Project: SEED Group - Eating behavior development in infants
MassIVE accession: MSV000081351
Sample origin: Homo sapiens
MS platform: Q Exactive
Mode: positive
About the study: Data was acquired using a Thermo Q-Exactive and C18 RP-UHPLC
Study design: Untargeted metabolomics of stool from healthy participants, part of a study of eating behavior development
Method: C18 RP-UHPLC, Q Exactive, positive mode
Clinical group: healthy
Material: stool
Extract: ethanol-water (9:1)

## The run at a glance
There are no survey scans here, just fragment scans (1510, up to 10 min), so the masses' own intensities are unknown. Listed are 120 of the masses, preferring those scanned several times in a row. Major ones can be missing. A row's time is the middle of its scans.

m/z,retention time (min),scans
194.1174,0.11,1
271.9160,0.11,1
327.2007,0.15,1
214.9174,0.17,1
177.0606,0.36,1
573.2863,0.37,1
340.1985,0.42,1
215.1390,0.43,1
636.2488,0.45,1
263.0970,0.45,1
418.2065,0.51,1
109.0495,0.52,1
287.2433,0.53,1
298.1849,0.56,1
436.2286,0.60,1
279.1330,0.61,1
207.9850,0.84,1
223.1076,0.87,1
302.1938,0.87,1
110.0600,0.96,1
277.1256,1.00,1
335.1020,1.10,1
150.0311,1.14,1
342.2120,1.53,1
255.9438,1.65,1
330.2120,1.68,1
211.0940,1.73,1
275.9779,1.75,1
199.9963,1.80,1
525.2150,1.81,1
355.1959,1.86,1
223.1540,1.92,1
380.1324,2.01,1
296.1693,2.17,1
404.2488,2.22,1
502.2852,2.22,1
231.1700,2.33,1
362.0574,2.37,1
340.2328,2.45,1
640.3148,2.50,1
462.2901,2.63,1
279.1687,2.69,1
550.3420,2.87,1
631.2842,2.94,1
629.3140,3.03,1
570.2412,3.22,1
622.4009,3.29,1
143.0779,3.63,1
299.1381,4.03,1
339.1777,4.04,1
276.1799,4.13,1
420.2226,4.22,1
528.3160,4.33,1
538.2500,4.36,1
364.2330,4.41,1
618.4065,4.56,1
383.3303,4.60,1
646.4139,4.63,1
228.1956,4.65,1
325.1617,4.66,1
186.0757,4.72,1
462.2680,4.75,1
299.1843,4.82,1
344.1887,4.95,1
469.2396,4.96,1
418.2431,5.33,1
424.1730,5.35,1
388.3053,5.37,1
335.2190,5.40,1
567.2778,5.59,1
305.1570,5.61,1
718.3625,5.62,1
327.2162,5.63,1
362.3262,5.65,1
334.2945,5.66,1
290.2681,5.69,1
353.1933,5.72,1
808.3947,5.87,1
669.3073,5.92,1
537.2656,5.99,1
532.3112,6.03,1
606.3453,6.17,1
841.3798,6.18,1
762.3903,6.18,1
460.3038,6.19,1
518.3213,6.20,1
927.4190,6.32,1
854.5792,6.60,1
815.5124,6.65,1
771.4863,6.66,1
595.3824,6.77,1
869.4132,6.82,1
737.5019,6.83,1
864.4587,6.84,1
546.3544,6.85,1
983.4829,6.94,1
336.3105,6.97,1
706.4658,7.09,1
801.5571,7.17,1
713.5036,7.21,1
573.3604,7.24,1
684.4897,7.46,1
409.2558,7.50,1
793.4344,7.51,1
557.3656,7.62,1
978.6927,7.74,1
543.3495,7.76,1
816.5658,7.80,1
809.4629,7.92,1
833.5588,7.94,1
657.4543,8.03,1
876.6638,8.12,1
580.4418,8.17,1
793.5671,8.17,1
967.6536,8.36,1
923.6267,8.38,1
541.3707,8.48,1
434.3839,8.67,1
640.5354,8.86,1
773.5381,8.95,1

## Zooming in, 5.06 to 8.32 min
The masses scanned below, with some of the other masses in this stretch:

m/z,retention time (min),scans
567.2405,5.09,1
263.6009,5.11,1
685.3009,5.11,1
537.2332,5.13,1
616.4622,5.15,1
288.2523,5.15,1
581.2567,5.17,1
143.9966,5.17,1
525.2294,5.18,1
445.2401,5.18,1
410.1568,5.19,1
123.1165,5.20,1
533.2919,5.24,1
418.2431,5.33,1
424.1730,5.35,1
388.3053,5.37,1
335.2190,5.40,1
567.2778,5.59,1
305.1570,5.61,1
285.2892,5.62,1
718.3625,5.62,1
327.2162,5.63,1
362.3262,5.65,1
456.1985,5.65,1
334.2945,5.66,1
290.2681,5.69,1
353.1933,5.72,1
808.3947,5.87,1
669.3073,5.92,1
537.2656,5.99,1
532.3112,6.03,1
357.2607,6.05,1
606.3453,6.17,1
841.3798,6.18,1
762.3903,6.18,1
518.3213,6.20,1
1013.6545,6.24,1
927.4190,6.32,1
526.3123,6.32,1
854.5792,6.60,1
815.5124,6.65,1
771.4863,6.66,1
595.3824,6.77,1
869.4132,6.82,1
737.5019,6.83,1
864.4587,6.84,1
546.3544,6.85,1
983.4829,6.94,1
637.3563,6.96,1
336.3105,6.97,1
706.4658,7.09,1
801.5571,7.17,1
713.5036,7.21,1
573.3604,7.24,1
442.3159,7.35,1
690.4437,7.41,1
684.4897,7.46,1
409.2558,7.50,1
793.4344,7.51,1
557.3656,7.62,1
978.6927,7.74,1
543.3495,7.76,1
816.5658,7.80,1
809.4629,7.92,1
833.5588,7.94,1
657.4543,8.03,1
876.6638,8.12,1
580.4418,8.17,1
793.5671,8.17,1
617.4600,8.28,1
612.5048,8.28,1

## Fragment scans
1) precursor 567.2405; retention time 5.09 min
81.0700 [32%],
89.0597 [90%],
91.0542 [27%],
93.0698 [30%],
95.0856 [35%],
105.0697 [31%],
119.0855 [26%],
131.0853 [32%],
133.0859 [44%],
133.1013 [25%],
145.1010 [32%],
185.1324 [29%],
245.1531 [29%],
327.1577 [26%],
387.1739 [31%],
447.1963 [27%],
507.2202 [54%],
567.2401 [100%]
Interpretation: Best ion formula, uncertain: C26H40NaO12+. Confidence 0.59.
Assigned peaks: 81.0700 C6H9+; 89.0597 C4H9O2+; 91.0542 C7H7+; 93.0698 C7H9+; 95.0856 C7H11+; 105.0697 C8H9+; 119.0855 C9H11+; 131.0853 C10H11+; 145.1010 C11H13+; 185.1324 C14H17+; 245.1531 C16H21O2+; 327.1577 C18H24NaO4+; 507.2202 C24H36NaO10+ (loss of C2H4O2); 567.2401 precursor

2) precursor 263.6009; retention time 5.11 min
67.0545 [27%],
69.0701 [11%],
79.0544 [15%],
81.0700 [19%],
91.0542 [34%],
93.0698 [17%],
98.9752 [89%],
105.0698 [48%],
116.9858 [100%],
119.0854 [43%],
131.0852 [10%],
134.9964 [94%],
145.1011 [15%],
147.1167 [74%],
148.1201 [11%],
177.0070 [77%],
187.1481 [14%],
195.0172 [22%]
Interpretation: Unassigned.

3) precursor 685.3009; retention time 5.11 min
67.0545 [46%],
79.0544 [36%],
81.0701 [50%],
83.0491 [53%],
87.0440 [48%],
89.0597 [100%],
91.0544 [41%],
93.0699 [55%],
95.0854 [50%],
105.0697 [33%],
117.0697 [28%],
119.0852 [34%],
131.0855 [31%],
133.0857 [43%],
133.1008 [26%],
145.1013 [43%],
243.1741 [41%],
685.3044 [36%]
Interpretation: Ranked ion formulas (unconfirmed): C28H49N2O17+ 0.40; C40H45O10+ 0.35. Small ions: 145.1013 C11H13+, 131.0855 C10H11+, 119.0852 C9H11+, 117.0697 C9H9+, 105.0697 C8H9+, 95.0854 C7H11+, 93.0699 C7H9+, 91.0544 C7H7+, 89.0597 C4H9O2+, 87.0440 C4H7O2+, 83.0491 C5H7O+, 81.0701 C6H9+, 79.0544 C6H7+, 67.0545 C5H7+.

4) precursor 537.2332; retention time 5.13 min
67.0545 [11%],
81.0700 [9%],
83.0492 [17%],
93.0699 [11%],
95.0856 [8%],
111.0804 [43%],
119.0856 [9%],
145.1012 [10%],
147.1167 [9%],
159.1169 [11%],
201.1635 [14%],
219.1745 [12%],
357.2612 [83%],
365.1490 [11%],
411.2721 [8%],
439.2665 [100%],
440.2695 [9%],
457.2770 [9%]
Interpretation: Likely formula C22H42O11S ([M+Na]+, ion C22H42NaO11S+). This scan alone may not settle the call. Confidence 0.71.
Chance of each structure for C22H42O11S [M+Na]+: CCCCCCCCCCOCCOCCOCCOCCOC(=O)CC(C(=O)O)S(=O)(=O)O (in silico) (6%); CCCCCCCCCCOCCOCCOCCOCCOC(=O)C(CC(=O)O)S(=O)(=O)O (in silico) (4%); O=C(CC(C(=O)O)S(=O)(=O)O)OCCCCCCCCCCCCOCCOCCOCCO (3%); none of these (87%)
Assigned peaks: 67.0545 C5H7+; 81.0700 C6H9+; 83.0492 C5H7O+; 93.0699 C7H9+; 95.0856 C7H11+; 111.0804 C7H11O+; 119.0856 C9H11+; 145.1012 C11H13+; 147.1167 C11H15+; 159.1169 C12H15+; 201.1635 C15H21+; 219.1745 C15H23O+; 357.2612 C18H38NaO5+; 411.2721 C21H40NaO6+; 439.2665 C22H40NaO7+ (loss of H2O4S); 457.2770 C22H42NaO8+ (loss of SO3)

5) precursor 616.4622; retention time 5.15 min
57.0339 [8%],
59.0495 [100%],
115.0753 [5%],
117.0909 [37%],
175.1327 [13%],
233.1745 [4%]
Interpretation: [M+NH4]+ of C30H62O11, probably PPG (10), CC(O)COC(C)COC(C)COC(C)COC(C)COC(C)COC(C)COC(C)COC(C)COC(C)CO. Confidence 0.81. Likely class: Organooxygen compounds.
Chance of each structure for C30H62O11 [M+NH4]+: PPG (10), CC(O)COC(C)COC(C)COC(C)COC(C)COC(C)COC(C)COC(C)COC(C)COC(C)CO (81%); CC(O)COC(C)COC(C)COC(C)COC(C)COCC(C)OCC(C)OCC(C)OCC(C)OCC(C)O (6%); none of these (13%)
Assigned peaks: 57.0339 C3H5O+; 59.0495 C3H7O+; 115.0753 C6H11O2+; 117.0909 C6H13O2+; 175.1327 C9H19O3+; 233.1745 C12H25O4+

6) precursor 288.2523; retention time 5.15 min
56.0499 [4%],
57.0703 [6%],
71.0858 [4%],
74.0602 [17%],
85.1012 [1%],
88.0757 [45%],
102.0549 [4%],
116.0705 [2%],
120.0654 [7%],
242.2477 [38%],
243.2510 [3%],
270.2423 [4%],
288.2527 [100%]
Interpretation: Likely formula C16H33NO3 ([M+H]+, ion C16H34NO3+). Confidence 0.96. Likely class: Carboxylic acids and derivatives.
Chance of each structure for C16H33NO3 [M+H]+: 2-[dodecyl(2-hydroxyethyl)amino]acetic acid, CCCCCCCCCCCCN(CCO)CC(=O)O (25%); none of these (75%)
Assigned peaks: 56.0499 C3H6N+; 57.0703 C4H9+; 71.0858 C5H11+; 74.0602 C3H8NO+; 88.0757 C4H10NO+; 102.0549 C4H8NO2+; 120.0654 C4H10NO3+; 242.2477 C15H32NO+ (loss of CH2O2); 270.2423 C16H32NO2+ (loss of H2O); 288.2527 precursor

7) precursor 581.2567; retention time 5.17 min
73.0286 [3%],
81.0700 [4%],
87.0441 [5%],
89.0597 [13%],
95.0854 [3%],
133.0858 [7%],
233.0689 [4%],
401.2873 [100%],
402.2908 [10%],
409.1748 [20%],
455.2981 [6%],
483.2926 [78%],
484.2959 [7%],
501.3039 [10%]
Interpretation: Best ion formula, uncertain: C24H46NaO12S+. This scan alone may not settle the call. Confidence 0.69.
Assigned peaks: 81.0700 C6H9+; 87.0441 C4H7O2+; 89.0597 C4H9O2+; 401.2873 C20H42NaO6+; 455.2981 C23H44NaO7+; 483.2926 C24H44NaO8+ (loss of H2O4S); 501.3039 C24H46NaO9+ (loss of SO3)

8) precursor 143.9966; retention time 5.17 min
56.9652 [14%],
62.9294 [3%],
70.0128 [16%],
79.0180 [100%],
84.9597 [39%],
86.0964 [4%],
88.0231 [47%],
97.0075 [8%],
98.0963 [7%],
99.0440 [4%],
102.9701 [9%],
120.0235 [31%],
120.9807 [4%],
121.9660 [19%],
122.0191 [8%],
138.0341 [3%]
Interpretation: Small ions: 79.0180 C5H3O+.

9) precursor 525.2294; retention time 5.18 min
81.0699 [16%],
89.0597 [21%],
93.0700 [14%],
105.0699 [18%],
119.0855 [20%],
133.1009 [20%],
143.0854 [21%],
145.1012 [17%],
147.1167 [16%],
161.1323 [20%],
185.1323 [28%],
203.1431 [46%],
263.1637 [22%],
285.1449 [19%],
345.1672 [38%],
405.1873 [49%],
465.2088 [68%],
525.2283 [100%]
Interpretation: Likely formula C24H38O11 ([M+Na]+, ion C24H38NaO11+). Confidence 0.76.
Assigned peaks: 81.0699 C6H9+; 89.0597 C4H9O2+; 93.0700 C7H9+; 105.0699 C8H9+; 119.0855 C9H11+; 143.0854 C11H11+; 145.1012 C11H13+; 147.1167 C11H15+; 161.1323 C12H17+; 185.1323 C14H17+; 203.1431 C14H19O+; 263.1637 C16H23O3+; 285.1449 C16H22NaO3+; 345.1672 C18H26NaO5+; 405.1873 C20H30NaO7+; 465.2088 C22H34NaO9+ (loss of C2H4O2); 525.2283 precursor

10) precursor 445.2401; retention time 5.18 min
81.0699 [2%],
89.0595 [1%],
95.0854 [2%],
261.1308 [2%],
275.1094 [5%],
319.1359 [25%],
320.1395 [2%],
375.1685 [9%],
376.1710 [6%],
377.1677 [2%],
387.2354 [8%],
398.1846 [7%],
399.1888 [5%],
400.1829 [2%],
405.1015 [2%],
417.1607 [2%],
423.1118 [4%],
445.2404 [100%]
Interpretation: [M+Na]+ of C20H38O9; a weak lead is CCCCCCCC(=O)OCCOCCOCCOCCOCCOCC(=O)O or something close to it. This scan alone may not settle the call. Confidence 0.51.
Chance of each structure for C20H38O9 [M+Na]+: CCCCCCCC(=O)OCCOCCOCCOCCOCCOCC(=O)O (39%); CCCCC(CC)C(=O)OCCOCCOCCOCCOCCOCC(=O)O (13%); none of these (48%)
Assigned peaks: 81.0699 C6H9+; 89.0595 C4H9O2+; 95.0854 C7H11+; 261.1308 C10H22NaO6+; 275.1094 C10H20NaO7+; 319.1359 C12H24NaO8+; 387.2354 C18H36NaO7+ (loss of C2H2O2); 445.2404 precursor

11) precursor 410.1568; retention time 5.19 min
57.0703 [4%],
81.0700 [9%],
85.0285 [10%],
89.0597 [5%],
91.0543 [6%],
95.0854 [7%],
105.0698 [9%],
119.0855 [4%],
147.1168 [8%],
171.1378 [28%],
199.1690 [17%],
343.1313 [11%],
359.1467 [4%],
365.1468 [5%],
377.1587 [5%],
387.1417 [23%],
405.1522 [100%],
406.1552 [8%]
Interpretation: Small ions: 171.1378 C10H19O2+, 147.1168 C11H15+, 105.0698 C8H9+, 95.0854 C7H11+, 91.0543 C7H7+, 89.0597 C4H9O2+, 85.0285 C4H5O2+, 81.0700 C6H9+.

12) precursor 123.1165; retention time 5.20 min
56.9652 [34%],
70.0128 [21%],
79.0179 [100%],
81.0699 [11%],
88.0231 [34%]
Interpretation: Best ion formula, uncertain: C9H15+. Much of the strong signal is not assigned to this ion.

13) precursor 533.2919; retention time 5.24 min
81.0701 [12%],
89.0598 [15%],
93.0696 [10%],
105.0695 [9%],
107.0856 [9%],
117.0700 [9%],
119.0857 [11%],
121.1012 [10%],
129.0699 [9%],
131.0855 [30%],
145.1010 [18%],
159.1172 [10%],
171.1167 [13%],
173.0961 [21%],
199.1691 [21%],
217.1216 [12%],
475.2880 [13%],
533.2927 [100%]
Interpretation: Best ion formula, uncertain: C24H46NaO11+. Confidence 0.67.
Chance of each structure for C24H46O11 [M+Na]+: CCCCCCCC(=O)OCCOCCOCCOCCOCCOCCOCCOCC(=O)O (38%); none of these (62%)
Assigned peaks: 81.0701 C6H9+; 89.0598 C4H9O2+; 93.0696 C7H9+; 105.0695 C8H9+; 107.0856 C8H11+; 117.0700 C9H9+; 119.0857 C9H11+; 121.1012 C9H13+; 129.0699 C10H9+; 131.0855 C10H11+; 145.1010 C11H13+; 159.1172 C12H15+; 171.1167 C13H15+; 173.0961 C12H13O+; 199.1691 C12H23O2+; 217.1216 C14H17O2+; 533.2927 precursor

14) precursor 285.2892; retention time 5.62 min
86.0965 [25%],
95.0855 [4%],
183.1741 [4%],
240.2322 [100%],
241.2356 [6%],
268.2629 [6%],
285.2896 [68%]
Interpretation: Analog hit: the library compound | CCCCCCCCCC(=O)NCCCCCN | [M+H]+ | delta +28.0313 | +C2H4. Formula C17H36N2O, [M+H]+. Probably C2H4 more (chain two carbons longer, or two methyls); the site is not known. The scaffold is a hypothesis.
Assigned peaks: 86.0965 C5H12N+; 95.0855 C7H11+; 183.1741 C12H23O+; 240.2322 C15H30NO+ (loss of C2H7N); 268.2629 C17H34NO+ (loss of NH3); 285.2896 precursor

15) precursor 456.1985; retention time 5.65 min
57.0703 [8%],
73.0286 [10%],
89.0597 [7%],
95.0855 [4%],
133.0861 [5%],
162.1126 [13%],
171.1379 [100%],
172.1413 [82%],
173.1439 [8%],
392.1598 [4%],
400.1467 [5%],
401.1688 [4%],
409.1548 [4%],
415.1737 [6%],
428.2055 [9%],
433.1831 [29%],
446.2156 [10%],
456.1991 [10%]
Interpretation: Small ions: 171.1379 C10H19O2+, 162.1126 C7H16NO3+, 89.0597 C4H9O2+, 73.0286 C3H5O2+, 57.0703 C4H9+.

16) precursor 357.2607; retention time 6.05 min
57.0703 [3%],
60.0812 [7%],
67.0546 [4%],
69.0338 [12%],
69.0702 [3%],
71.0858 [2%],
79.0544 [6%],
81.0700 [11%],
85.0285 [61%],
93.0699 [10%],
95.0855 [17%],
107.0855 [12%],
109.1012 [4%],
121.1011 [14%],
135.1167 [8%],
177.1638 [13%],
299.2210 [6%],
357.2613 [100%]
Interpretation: Likely formula C18H38O5 ([M+Na]+, ion C18H38NaO5+). Confidence 0.92. Likely class: Organooxygen compounds. Another ion of the same compound would help confirm this.
Assigned peaks: 57.0703 C4H9+; 67.0546 C5H7+; 69.0338 C4H5O+; 69.0702 C5H9+; 71.0858 C5H11+; 79.0544 C6H7+; 81.0700 C6H9+; 85.0285 C4H5O2+; 93.0699 C7H9+; 95.0855 C7H11+; 107.0855 C8H11+; 109.1012 C8H13+; 121.1011 C9H13+; 135.1167 C10H15+; 177.1638 C13H21+; 357.2613 precursor

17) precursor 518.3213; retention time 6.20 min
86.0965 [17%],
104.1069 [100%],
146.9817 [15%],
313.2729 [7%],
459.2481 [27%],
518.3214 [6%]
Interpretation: C24H50NO7P, seen as [M+Na]+: LPC 16:0. Compound class: lysophosphatidylcholine.
Assigned peaks: 86.0965 C5H12N+; 104.1069 C5H14NO+; 146.9817 C2H5NaO4P+; 313.2729 C19H37O3+; 459.2481 C21H41NaO7P+ (loss of C3H9N); 518.3214 precursor

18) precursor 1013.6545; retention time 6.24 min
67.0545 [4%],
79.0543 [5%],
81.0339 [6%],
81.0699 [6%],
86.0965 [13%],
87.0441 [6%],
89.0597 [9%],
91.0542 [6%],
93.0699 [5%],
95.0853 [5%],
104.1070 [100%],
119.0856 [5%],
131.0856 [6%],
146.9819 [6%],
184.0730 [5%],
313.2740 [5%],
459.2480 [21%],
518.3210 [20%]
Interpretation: Comes out with scan 17, and together they fit one molecule, C24H50NO7P, as [M+Na]+ there and [2M+Na]+ here. So this ion is probably C48H100N2NaO14P2+.
Assigned peaks: 67.0545 C5H7+; 79.0543 C6H7+; 81.0339 C5H5O+; 81.0699 C6H9+; 86.0965 C5H12N+; 87.0441 C4H7O2+; 91.0542 C7H7+; 93.0699 C7H9+; 95.0853 C7H11+; 104.1070 C5H14NO+; 119.0856 C9H11+; 131.0856 C10H11+; 146.9819 C2H5NaO4P+; 518.3210 C24H50NNaO7P+

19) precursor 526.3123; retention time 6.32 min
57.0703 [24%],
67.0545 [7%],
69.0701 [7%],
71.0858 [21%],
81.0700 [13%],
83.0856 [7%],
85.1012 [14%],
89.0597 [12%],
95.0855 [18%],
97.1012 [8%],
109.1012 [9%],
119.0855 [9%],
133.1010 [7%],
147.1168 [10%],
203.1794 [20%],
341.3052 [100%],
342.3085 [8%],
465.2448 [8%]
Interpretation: Composition C24H49NO9P+; not identified further. Confidence 1.00. Likely class: Glycerophospholipids.
Assigned peaks: 57.0703 C4H9+; 67.0545 C5H7+; 69.0701 C5H9+; 71.0858 C5H11+; 81.0700 C6H9+; 83.0856 C6H11+; 85.1012 C6H13+; 89.0597 C4H9O2+; 95.0855 C7H11+; 97.1012 C7H13+; 109.1012 C8H13+; 119.0855 C9H11+; 147.1168 C11H15+; 203.1794 C15H23+; 341.3052 C21H41O3+

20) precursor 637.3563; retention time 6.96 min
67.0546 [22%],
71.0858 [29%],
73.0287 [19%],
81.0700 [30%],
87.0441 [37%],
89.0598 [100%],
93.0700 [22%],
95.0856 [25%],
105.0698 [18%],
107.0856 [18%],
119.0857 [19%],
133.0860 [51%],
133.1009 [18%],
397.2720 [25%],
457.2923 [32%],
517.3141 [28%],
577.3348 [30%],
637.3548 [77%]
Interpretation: Ranked ion formulas (unconfirmed): C34H53O11+ 0.38. Losses from the precursor: C2H4O2 to 577.3348, C6H12O6 to 457.2923. Small ions: 119.0857 C9H11+, 107.0856 C8H11+, 105.0698 C8H9+, 95.0856 C7H11+, 93.0700 C7H9+, 89.0598 C4H9O2+, 87.0441 C4H7O2+, 81.0700 C6H9+, 73.0287 C3H5O2+, 71.0858 C5H11+, 67.0546 C5H7+.

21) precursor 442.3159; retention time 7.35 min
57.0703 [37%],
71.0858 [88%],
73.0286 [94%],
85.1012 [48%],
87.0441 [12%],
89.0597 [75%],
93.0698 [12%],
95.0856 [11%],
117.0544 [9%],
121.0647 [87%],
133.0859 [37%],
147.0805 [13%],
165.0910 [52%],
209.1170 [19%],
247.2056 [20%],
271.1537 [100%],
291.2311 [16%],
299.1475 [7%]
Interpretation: Composition C24H44NO6+; not identified further. Confidence 0.90.
Assigned peaks: 57.0703 C4H9+; 71.0858 C5H11+; 73.0286 C3H5O2+; 85.1012 C6H13+; 87.0441 C4H7O2+; 93.0698 C7H9+; 95.0856 C7H11+; 117.0544 C5H9O3+; 121.0647 C8H9O+; 147.0805 C10H11O+; 165.0910 C10H13O2+; 209.1170 C12H17O3+; 247.2056 C17H27O+; 271.1537 C14H23O5+; 291.2311 C19H31O2+; 299.1475 C15H23O6+

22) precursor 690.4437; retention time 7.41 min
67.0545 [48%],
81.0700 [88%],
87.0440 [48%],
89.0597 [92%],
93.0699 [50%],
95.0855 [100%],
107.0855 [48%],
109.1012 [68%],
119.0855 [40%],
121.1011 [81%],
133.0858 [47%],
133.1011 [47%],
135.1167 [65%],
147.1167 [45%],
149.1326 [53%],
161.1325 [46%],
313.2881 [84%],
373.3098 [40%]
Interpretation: Formula C35H60O12 ([M+NH4]+), rings plus double bonds: 6. No structure assigned.
Assigned peaks: 67.0545 C5H7+; 81.0700 C6H9+; 87.0440 C4H7O2+; 89.0597 C4H9O2+; 93.0699 C7H9+; 95.0855 C7H11+; 107.0855 C8H11+; 109.1012 C8H13+; 119.0855 C9H11+; 121.1011 C9H13+; 135.1167 C10H15+; 147.1167 C11H15+; 149.1326 C11H17+; 161.1325 C12H17+; 313.2881 C23H37+; 373.3098 C25H41O2+

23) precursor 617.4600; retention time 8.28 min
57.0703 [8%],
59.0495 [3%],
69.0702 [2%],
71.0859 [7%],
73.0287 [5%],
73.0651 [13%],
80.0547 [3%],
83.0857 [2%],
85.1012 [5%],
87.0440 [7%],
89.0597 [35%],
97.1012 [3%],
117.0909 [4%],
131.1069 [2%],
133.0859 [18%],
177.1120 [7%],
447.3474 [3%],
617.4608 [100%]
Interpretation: [M+Na]+ of C32H66O9; a weak lead is CCCCCCCCCCCCCCCCOCCOCCOCCOCCOCCOCCOCCOCCO or something close to it. Another ion of the same compound would help confirm this. Confidence 0.52.
Assigned peaks: 57.0703 C4H9+; 59.0495 C3H7O+; 69.0702 C5H9+; 71.0859 C5H11+; 73.0287 C3H5O2+; 73.0651 C4H9O+; 83.0857 C6H11+; 85.1012 C6H13+; 87.0440 C4H7O2+; 97.1012 C7H13+; 117.0909 C6H13O2+; 131.1069 C7H15O2+; 617.4608 precursor

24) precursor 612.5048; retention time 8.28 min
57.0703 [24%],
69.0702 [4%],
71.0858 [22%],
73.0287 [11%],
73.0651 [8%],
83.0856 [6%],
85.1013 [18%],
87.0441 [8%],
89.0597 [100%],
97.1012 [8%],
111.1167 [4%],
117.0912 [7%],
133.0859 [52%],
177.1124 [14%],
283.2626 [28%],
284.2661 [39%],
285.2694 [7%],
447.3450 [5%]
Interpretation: Appears at about the same time as scan 23, and the two masses fit one molecule, C32H66O9, as [M+Na]+ there and [M+NH4]+ here. That would make the ion C32H70NO9+.
Chance of each structure for C32H66O9 [M+NH4]+: CCCCCCCCCCCCCCCCOCCOCCOCCOCCOCCOCCOCCOCCO (43%); none of these (57%)
Assigned peaks: 57.0703 C4H9+; 69.0702 C5H9+; 71.0858 C5H11+; 73.0287 C3H5O2+; 73.0651 C4H9O+; 83.0856 C6H11+; 85.1013 C6H13+; 87.0441 C4H7O2+; 97.1012 C7H13+; 111.1167 C8H15+; 117.0912 C6H13O2+; 283.2626 C18H35O2+

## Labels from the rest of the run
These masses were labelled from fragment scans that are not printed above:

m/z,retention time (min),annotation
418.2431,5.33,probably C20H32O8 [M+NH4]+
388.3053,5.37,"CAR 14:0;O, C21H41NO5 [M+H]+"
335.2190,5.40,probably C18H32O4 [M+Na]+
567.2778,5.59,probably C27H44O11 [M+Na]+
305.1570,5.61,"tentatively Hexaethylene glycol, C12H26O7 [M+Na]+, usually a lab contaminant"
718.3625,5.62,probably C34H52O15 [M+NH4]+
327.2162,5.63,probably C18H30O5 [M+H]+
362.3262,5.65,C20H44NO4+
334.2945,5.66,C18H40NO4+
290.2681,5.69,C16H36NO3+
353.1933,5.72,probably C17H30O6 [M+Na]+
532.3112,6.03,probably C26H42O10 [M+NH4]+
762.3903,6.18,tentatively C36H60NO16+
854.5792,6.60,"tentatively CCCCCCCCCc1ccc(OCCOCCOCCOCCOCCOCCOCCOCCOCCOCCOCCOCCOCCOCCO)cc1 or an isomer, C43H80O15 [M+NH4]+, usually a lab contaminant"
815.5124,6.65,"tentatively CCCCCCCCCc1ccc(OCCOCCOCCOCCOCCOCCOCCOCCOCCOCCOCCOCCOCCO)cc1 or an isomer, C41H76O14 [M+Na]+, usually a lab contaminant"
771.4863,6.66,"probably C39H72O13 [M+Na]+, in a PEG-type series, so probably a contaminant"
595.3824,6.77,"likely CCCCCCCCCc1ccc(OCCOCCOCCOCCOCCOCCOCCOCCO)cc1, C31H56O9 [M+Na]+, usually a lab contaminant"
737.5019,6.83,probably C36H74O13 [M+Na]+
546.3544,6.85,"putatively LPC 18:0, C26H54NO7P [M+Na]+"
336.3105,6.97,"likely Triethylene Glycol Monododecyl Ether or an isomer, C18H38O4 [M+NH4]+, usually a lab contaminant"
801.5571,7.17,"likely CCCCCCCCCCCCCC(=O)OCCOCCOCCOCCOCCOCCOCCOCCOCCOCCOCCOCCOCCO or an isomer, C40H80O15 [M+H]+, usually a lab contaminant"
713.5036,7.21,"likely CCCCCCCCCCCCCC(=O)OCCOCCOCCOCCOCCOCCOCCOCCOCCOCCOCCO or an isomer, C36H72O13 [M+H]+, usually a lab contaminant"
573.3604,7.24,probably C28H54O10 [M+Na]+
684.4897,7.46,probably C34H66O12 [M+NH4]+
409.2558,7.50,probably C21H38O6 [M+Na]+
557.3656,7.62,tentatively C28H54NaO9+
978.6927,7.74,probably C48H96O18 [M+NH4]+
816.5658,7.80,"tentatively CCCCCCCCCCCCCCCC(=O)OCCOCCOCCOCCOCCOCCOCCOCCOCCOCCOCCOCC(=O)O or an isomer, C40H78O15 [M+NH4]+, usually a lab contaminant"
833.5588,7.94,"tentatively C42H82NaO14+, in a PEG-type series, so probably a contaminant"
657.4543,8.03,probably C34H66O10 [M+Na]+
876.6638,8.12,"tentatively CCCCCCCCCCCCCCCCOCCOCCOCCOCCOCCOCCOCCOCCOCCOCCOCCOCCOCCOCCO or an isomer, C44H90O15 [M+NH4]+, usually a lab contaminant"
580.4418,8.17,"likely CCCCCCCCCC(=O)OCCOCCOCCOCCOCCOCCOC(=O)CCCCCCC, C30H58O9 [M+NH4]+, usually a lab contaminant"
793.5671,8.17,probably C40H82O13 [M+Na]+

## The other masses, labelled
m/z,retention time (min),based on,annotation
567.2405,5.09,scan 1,tentatively C26H40NaO12+
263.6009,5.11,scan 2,not assigned
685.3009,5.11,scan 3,not assigned
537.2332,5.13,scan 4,probably C22H42O11S [M+Na]+
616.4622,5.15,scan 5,"likely PPG (10), C30H62O11 [M+NH4]+, usually a lab contaminant"
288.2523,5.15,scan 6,probably C16H33NO3 [M+H]+
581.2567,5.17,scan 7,tentatively C24H46NaO12S+
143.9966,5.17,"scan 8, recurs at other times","not assigned (perhaps background, or a peak's tail)"
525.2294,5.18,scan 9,probably C24H38O11 [M+Na]+
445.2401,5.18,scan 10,"tentatively CCCCCCCC(=O)OCCOCCOCCOCCOCCOCC(=O)O or an isomer, C20H38O9 [M+Na]+, usually a lab contaminant"
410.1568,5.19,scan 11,not assigned
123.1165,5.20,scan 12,tentatively C9H15+ (the spectrum may be mixed)
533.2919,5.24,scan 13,tentatively C24H46NaO11+
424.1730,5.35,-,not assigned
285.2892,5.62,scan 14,probably C17H36N2O [M+H]+
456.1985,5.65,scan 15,not assigned
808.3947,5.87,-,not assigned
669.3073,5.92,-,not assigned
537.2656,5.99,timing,probably [M+Na]+ of the molecule that gives 532.3112 (C26H42O10)
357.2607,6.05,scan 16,probably C18H38O5 [M+Na]+
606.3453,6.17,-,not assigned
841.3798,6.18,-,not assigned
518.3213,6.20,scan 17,"putatively LPC 16:0, C24H50NO7P [M+Na]+"
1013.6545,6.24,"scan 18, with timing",probably [2M+Na]+ of the molecule that gives 518.3213 (putatively LPC 16:0)
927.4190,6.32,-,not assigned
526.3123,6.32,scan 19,C24H49NO9P+
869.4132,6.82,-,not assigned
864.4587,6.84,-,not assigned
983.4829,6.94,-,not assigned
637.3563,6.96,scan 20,not assigned
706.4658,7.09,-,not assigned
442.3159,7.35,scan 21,C24H44NO6+
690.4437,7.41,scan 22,probably C35H60O12 [M+NH4]+
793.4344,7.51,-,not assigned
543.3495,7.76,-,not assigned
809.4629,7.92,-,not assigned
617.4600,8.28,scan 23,"tentatively CCCCCCCCCCCCCCCCOCCOCCOCCOCCOCCOCCOCCOCCO or an isomer, C32H66O9 [M+Na]+, usually a lab contaminant"
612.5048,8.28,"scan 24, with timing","probably [M+NH4]+ of the molecule that gives 617.4600 (tentatively CCCCCCCCCCCCCCCCOCCOCCOCCOCCOCCOCCOCCOCCO or an isomer), usually a lab contaminant"

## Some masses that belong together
- At 6.03 min, 2 masses probably come from one molecule, C26H42O10: 532.3112 [M+NH4]+ and 537.2656 [M+Na]+.
- At 6.20 min, 2 masses probably come from one molecule, putatively LPC 16:0 (C24H50NO7P): 518.3213 [M+Na]+ and 1013.6545 [2M+Na]+.
- At 8.28 min, 2 masses probably come from one molecule, tentatively CCCCCCCCCCCCCCCCOCCOCCOCCOCCOCCOCCOCCOCCO or an isomer (C32H66O9), usually a lab contaminant: 617.4600 [M+Na]+ and 612.5048 [M+NH4]+.